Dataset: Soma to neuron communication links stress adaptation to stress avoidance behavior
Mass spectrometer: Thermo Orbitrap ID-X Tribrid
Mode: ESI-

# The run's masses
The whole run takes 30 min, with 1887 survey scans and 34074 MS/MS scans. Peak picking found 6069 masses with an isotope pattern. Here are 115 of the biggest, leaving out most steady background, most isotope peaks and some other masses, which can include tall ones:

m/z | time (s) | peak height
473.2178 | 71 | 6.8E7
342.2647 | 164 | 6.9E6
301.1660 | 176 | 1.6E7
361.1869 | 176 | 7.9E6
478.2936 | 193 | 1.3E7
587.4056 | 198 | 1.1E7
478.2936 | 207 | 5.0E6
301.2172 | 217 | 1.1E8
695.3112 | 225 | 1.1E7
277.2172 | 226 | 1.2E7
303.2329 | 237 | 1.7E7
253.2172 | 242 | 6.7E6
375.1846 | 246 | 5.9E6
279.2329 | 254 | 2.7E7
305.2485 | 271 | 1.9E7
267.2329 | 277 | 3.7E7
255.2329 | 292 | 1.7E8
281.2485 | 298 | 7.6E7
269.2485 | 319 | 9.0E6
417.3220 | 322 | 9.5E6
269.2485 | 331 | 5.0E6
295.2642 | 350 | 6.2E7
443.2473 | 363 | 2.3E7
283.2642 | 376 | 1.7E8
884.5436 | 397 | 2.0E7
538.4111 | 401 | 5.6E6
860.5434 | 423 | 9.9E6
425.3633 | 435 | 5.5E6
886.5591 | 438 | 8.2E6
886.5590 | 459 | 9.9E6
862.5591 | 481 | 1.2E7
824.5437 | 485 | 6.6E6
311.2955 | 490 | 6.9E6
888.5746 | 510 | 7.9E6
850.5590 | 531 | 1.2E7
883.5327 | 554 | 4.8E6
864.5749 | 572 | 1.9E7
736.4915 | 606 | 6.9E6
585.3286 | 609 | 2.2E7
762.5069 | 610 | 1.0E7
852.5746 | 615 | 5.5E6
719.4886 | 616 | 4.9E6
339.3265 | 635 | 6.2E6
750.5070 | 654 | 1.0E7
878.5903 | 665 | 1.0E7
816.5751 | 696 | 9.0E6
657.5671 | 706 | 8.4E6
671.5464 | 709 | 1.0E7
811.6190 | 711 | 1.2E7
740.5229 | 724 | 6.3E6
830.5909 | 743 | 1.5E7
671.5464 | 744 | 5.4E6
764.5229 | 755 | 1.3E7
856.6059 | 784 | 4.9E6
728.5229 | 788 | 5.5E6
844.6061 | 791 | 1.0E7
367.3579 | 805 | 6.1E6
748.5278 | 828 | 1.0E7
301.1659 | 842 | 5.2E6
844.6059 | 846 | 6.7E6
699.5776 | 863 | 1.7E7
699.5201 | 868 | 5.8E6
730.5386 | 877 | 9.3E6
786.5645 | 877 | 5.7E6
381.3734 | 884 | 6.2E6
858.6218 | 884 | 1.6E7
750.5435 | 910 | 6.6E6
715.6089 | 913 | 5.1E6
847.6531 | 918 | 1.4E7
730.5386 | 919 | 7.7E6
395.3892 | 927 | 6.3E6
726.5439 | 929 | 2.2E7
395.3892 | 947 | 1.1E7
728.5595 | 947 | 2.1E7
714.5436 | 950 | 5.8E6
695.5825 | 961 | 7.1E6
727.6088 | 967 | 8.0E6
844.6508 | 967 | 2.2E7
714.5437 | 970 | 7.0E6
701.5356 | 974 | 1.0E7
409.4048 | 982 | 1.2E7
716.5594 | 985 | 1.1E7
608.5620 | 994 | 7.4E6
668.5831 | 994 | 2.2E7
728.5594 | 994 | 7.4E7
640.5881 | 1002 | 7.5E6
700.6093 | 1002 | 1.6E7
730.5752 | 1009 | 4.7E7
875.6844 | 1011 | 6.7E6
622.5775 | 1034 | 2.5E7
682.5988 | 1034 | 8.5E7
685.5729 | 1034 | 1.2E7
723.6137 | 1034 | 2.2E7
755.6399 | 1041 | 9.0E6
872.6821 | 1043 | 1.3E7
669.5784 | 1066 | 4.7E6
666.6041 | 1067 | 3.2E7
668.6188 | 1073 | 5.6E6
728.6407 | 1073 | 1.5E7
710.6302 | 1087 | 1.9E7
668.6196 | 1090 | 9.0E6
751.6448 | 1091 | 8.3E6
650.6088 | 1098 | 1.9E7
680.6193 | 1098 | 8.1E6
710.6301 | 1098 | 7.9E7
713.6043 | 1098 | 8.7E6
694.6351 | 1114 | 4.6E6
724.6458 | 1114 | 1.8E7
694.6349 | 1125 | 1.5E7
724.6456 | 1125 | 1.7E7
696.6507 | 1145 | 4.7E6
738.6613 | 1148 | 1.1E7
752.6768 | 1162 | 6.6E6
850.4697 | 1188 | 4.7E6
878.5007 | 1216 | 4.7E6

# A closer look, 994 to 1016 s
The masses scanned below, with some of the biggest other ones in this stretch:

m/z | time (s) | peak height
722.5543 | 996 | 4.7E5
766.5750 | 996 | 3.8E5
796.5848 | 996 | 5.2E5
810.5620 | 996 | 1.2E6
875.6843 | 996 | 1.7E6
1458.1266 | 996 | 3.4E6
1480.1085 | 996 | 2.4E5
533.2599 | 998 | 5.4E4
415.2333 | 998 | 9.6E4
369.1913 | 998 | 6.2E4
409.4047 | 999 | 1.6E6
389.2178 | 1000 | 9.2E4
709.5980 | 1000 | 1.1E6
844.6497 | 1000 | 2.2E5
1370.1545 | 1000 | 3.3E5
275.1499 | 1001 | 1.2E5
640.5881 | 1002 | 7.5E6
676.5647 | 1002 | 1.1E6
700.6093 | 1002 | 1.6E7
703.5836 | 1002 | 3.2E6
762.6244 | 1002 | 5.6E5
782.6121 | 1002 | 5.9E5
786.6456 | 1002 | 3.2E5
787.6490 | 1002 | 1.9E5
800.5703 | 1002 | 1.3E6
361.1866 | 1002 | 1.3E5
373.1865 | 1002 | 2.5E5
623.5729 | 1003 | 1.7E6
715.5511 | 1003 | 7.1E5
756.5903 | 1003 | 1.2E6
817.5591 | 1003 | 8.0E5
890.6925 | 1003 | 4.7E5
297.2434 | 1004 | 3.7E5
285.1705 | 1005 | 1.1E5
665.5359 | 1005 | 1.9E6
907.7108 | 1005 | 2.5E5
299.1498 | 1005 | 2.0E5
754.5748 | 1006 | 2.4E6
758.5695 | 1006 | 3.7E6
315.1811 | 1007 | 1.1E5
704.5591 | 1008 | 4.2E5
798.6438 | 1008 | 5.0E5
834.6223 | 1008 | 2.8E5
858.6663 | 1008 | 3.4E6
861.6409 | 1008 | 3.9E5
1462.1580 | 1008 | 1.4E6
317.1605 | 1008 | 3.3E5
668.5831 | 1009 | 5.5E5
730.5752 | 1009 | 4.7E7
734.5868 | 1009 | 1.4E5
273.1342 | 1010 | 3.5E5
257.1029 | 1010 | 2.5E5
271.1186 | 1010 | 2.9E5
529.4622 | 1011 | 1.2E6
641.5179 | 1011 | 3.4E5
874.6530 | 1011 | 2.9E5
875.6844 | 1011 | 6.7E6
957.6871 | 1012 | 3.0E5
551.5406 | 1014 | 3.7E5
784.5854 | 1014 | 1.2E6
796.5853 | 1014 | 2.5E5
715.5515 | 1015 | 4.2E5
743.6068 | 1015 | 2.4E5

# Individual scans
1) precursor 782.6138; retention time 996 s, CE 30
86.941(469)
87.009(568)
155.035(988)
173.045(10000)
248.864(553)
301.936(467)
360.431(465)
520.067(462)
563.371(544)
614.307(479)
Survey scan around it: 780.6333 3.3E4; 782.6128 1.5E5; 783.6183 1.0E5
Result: Unassigned.

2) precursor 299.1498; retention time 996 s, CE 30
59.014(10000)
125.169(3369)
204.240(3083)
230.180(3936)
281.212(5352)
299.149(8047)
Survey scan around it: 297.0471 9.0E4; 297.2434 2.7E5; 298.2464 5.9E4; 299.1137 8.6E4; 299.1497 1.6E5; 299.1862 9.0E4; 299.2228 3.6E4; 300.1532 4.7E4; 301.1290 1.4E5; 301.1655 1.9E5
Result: Best ion formula, uncertain: C15H23O6-. This scan alone may not settle the call. The spectrum may be mixed.

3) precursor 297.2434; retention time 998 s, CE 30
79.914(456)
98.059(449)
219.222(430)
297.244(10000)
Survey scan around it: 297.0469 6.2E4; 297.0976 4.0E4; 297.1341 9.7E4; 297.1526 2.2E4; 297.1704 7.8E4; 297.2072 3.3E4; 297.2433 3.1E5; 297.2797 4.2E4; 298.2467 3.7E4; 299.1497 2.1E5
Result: Best ion formula, uncertain: C18H33O3-. This scan alone may not settle the call. The spectrum may be mixed.

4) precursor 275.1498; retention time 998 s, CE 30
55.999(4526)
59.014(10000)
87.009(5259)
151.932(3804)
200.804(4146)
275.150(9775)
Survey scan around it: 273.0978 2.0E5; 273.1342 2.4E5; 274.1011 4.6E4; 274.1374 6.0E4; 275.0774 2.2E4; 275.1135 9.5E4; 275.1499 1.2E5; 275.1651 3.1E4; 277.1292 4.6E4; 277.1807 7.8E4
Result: Best ion formula, uncertain: C13H23O6-. The spectrum may be mixed.
Peaks:
  59.014 = C2H3O2-
  87.009 = C3H3O3- loss of C10H20O3
  275.150 = precursor

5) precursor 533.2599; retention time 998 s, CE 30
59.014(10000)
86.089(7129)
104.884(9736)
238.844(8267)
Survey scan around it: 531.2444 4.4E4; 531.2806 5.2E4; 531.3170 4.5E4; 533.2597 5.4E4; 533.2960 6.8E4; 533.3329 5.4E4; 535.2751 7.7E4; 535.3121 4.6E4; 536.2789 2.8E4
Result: Best ion formula, uncertain: C25H41O12-. Another ion of the same compound would help confirm this. Much of the strong signal is not assigned to this ion. The spectrum may be mixed.

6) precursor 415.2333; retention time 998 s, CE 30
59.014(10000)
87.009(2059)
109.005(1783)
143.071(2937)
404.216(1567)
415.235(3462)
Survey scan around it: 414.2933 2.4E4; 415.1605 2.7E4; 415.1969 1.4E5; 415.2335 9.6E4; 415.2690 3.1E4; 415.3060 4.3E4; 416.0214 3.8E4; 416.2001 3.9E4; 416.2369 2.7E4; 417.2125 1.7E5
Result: Best ion formula, uncertain: C21H35O8-. The spectrum may be mixed.
Peaks:
  59.014 = C2H3O2-
  87.009 = C3H3O3-
  143.071 = C7H11O3-
  415.235 = precursor
Ranked candidates for C20H34O6 [M+HCOO]-:
  Platenolide II, CCC1CC(C)C(O)C=CC=CCC(C)OC(=O)CC(O)C(OC)C1O (0.20)
  none of these (0.80)

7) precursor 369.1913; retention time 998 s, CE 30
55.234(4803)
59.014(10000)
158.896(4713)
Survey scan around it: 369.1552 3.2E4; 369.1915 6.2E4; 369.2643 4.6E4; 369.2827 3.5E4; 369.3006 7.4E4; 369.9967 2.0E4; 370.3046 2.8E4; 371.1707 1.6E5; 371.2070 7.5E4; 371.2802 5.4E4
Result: The ion is C19H29O7-. Another ion of the same compound would help confirm this. The spectrum may be mixed.
Peaks:
  59.014 = C2H3O2-

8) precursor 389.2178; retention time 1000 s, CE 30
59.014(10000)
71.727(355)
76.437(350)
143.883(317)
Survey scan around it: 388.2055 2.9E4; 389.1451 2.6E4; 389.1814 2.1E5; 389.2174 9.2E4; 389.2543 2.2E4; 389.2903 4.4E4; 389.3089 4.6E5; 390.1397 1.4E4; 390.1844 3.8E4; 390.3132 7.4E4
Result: Best ion formula, uncertain: C19H33O8-. This scan alone may not settle the call. The spectrum may be mixed.
Peaks:
  59.014 = C2H3O2-

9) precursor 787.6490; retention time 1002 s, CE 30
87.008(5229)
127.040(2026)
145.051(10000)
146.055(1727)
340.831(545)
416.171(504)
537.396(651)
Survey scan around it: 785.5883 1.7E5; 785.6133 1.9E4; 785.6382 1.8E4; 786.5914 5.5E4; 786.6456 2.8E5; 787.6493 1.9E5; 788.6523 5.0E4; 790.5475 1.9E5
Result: Unassigned.

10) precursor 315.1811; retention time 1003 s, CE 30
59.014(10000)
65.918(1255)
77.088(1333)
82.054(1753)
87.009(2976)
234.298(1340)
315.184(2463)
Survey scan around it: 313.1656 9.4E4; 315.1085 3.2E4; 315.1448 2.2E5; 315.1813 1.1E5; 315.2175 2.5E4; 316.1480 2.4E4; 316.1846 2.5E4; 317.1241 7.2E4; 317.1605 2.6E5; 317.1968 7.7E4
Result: Best ion formula, uncertain: C16H27O6-. The spectrum may be mixed.
Peaks:
  59.014 = C2H3O2-
  87.009 = C3H3O3-
  315.184 = precursor

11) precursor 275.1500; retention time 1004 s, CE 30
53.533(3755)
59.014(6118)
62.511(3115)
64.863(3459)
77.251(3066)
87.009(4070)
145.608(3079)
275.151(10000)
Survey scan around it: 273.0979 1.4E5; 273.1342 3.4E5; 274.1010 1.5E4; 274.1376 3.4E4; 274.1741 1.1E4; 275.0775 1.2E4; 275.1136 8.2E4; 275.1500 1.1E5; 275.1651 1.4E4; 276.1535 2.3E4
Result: Best ion formula, uncertain: C13H23O6-.

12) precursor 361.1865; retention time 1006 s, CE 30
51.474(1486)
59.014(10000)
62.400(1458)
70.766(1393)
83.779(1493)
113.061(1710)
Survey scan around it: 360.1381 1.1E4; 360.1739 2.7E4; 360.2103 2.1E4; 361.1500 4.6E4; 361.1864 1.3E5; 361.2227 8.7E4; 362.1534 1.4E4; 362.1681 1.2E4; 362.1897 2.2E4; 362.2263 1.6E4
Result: The ion is C17H29O8-.
Peaks:
  59.014 = C2H3O2-
  113.061 = C6H9O2-

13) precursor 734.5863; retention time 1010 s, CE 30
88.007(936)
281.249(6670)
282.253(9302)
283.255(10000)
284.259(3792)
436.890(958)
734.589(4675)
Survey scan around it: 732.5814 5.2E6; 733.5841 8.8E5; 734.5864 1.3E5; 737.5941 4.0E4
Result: Best ion formula, uncertain: C44H81NO5P-. Another ion of the same compound would help confirm this.
Peaks:
  281.249 = C18H33O2-
  734.589 = precursor

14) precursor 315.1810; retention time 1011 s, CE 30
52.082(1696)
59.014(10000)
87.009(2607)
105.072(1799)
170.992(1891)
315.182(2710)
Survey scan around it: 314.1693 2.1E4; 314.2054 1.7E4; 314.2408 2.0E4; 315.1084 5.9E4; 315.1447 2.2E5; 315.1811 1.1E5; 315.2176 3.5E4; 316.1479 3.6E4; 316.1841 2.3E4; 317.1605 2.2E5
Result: The ion is C16H27O6-.
Peaks:
  59.014 = C2H3O2-
  87.009 = C3H3O3-
  105.072 = C8H9-
  315.182 = precursor

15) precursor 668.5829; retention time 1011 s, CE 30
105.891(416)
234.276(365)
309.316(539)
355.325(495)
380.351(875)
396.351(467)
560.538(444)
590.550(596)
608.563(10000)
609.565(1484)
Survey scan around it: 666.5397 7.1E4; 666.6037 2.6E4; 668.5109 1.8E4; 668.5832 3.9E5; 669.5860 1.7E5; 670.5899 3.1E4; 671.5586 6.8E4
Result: The ion is C40H78NO6-.
Peaks:
  309.316 = C21H41O-
  590.550 = C38H72NO3- loss of C2H6O3
  608.563 = C38H74NO4- loss of C2H4O2

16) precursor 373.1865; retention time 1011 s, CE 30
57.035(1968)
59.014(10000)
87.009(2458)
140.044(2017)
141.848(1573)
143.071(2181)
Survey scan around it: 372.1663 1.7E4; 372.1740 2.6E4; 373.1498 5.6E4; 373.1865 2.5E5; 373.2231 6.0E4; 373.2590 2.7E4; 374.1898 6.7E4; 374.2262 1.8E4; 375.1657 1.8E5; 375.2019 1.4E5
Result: The ion is C18H29O8-.
Peaks:
  57.035 = C3H5O-
  59.014 = C2H3O2-
  87.009 = C3H3O3-
  143.071 = C7H11O3-

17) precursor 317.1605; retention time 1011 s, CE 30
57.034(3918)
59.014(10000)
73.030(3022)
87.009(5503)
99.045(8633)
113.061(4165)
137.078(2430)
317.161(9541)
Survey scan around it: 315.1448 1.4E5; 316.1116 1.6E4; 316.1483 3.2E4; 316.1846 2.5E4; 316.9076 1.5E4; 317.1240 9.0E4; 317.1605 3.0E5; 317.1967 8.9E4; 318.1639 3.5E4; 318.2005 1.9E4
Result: The ion is C15H25O7-.
Peaks:
  57.034 = C3H5O-
  59.014 = C2H3O2-
  73.030 = C3H5O2-
  87.009 = C3H3O3-
  99.045 = C5H7O2-
  113.061 = C6H9O2-
  317.161 = precursor

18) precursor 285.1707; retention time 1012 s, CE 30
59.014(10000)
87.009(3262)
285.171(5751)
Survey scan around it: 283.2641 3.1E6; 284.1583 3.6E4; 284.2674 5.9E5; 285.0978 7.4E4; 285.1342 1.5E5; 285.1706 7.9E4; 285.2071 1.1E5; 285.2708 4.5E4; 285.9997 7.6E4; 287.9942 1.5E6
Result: The ion is C15H25O5-.
Peaks:
  59.014 = C2H3O2-
  87.009 = C3H3O3- loss of C12H22O2
  285.171 = precursor

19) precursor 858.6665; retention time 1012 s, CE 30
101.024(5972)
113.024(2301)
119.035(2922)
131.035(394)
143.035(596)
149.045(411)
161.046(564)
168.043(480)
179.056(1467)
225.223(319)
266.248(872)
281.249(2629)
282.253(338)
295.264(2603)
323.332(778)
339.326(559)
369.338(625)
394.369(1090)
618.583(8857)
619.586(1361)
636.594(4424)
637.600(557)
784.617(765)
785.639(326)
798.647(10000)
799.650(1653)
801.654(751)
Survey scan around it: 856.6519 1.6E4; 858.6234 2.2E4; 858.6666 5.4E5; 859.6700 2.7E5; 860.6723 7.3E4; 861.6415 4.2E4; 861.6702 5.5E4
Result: Ion C48H92NO11-, likely [M+CH3COO]- of C46H89NO9; structure open. Likely class: Fatty Acyls.
Peaks:
  101.024 = C4H5O3-
  113.024 = C5H5O3-
  119.035 = C4H7O4-
  143.035 = C6H7O4-
  149.045 = C5H9O5-
  161.046 = C6H9O5-
  179.056 = C6H11O6-
  266.248 = C17H32NO-
  281.249 = C18H33O2-
  295.264 = C19H35O2-
  323.332 = C22H43O-
  339.326 = C22H43O2-
  369.338 = C23H45O3-
  394.369 = C25H48NO2-
  618.583 = C40H76NO3-
  636.594 = C40H78NO4-
  798.647 = C46H88NO9- loss of C2H4O2

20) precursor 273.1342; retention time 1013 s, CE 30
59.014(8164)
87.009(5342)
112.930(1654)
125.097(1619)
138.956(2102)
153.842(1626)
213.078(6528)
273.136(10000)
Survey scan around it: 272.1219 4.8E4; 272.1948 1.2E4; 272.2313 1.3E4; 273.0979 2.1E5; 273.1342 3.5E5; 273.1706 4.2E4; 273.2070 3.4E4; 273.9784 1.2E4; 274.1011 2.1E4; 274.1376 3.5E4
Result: The ion is C13H21O6-.
Peaks:
  59.014 = C2H3O2-
  87.009 = C3H3O3- loss of C10H18O3
  125.097 = C8H13O- loss of C5H8O5
  213.078 = C10H13O5- loss of C3H8O
  273.136 = precursor

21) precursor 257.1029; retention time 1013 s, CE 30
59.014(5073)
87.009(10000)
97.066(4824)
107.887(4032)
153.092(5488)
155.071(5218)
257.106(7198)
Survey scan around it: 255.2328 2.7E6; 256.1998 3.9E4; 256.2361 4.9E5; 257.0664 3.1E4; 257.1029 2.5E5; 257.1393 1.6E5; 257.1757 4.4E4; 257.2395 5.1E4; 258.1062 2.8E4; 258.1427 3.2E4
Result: The ion is C12H17O6-.
Peaks:
  59.014 = C2H3O2- loss of C10H14O4
  87.009 = C3H3O3- loss of C9H14O3
  97.066 = C6H9O- loss of C6H8O5
  153.092 = C9H13O2- loss of C3H4O4
  155.071 = C8H11O3- loss of C4H6O3
  257.106 = precursor

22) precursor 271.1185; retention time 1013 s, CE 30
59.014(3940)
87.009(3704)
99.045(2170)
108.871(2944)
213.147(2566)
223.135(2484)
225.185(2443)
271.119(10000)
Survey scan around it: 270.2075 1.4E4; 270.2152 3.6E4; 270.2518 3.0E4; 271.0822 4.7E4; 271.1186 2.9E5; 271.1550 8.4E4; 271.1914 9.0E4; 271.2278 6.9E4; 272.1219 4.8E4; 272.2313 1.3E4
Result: The ion is C13H19O6-. This scan alone may not settle the call. The spectrum may be mixed.

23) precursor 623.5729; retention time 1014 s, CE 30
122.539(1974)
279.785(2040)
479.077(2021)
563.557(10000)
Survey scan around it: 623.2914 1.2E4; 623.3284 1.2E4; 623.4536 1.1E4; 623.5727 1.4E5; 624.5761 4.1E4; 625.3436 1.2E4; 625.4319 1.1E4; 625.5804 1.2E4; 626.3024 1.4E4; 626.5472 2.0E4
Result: Best ion formula, uncertain: C38H75N2O4-. This scan alone may not settle the call.

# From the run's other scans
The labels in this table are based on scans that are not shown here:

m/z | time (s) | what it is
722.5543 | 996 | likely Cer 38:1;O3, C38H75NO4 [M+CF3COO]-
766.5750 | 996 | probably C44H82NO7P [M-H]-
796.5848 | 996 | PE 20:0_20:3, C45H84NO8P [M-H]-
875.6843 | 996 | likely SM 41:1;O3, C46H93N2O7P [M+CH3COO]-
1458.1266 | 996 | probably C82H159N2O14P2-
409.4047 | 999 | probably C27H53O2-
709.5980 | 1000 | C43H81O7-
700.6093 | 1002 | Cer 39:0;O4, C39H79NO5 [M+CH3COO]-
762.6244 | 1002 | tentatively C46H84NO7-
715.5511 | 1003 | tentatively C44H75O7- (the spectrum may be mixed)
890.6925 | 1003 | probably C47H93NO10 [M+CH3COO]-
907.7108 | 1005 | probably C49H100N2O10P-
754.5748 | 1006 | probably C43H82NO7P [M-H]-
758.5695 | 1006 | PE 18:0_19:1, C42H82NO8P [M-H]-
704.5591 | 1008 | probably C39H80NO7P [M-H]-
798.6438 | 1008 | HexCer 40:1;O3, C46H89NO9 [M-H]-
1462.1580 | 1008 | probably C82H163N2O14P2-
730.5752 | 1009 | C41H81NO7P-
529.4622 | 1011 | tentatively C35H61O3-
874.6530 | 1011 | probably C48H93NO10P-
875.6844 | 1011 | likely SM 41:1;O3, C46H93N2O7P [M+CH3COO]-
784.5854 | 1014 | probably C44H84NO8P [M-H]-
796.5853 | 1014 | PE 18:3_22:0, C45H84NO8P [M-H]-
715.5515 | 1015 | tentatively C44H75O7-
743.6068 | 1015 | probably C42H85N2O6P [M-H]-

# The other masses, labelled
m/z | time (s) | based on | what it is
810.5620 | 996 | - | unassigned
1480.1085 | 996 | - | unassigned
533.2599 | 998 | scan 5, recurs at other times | tentatively C25H41O12- (the spectrum may be mixed) (perhaps background, or a peak's tail)
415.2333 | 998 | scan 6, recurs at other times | tentatively C21H35O8- (the spectrum may be mixed) (perhaps background, or a peak's tail)
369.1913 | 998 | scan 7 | probably C19H29O7- (the spectrum may be mixed)
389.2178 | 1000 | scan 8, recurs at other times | tentatively C19H33O8- (the spectrum may be mixed) (perhaps background, or a peak's tail)
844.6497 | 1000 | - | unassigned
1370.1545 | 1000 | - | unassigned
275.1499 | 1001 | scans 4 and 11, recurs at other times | tentatively C13H23O6- (the spectrum may be mixed) (perhaps background, or a peak's tail)
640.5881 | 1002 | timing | probably [M-H]- of the molecule that gives 700.6093 (Cer 39:0;O4)
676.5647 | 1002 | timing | probably [M+Cl]- of the molecule that gives 700.6093 (Cer 39:0;O4)
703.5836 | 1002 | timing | probably [M+NO3]- of the molecule that gives 700.6093 (Cer 39:0;O4)
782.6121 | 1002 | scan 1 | unassigned
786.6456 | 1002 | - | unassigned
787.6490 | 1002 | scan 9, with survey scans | probably an isotope peak of 786.6456
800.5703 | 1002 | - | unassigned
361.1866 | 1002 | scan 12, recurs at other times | C17H29O8- (perhaps background, or a peak's tail)
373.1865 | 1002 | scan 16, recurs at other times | C18H29O8- (perhaps background, or a peak's tail)
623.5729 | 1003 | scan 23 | tentatively C38H75N2O4-
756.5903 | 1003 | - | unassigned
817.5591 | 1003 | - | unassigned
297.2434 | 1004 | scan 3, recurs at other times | tentatively C18H33O3- (the spectrum may be mixed) (perhaps background, or a peak's tail)
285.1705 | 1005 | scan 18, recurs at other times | C15H25O5- (perhaps background, or a peak's tail)
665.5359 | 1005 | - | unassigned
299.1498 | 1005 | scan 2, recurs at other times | tentatively C15H23O6- (the spectrum may be mixed) (perhaps background, or a peak's tail)
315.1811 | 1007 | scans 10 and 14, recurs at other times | tentatively C16H27O6- (the spectrum may be mixed) (perhaps background, or a peak's tail)
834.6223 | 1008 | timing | probably [M+Cl]- of the molecule that gives 798.6438 (HexCer 40:1;O3)
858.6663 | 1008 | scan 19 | probably C46H89NO9 [M+CH3COO]-
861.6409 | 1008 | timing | probably [M+NO3]- of the molecule that gives 798.6438 (HexCer 40:1;O3)
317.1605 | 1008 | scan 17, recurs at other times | C15H25O7- (perhaps background, or a peak's tail)
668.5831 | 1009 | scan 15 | C40H78NO6-
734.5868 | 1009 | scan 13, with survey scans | probably an isotope peak of 730.5752, and not the ion that its scan alone suggests
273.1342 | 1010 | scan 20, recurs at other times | C13H21O6- (perhaps background, or a peak's tail)
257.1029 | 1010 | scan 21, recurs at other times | C12H17O6- (perhaps background, or a peak's tail)
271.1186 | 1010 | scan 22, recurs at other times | probably C13H19O6- (the spectrum may be mixed) (perhaps background, or a peak's tail)
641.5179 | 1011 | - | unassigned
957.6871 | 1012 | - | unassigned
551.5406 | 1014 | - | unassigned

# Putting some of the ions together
- At 1002 s, 4 masses probably come from one molecule, Cer 39:0;O4 (C39H79NO5): 700.6093 [M+CH3COO]-, 640.5881 [M-H]-, 676.5647 [M+Cl]- and 703.5836 [M+NO3]-.
- At 1008 s, 3 masses probably come from one molecule, HexCer 40:1;O3 (C46H89NO9): 798.6438 [M-H]-, 834.6223 [M+Cl]- and 861.6409 [M+NO3]-.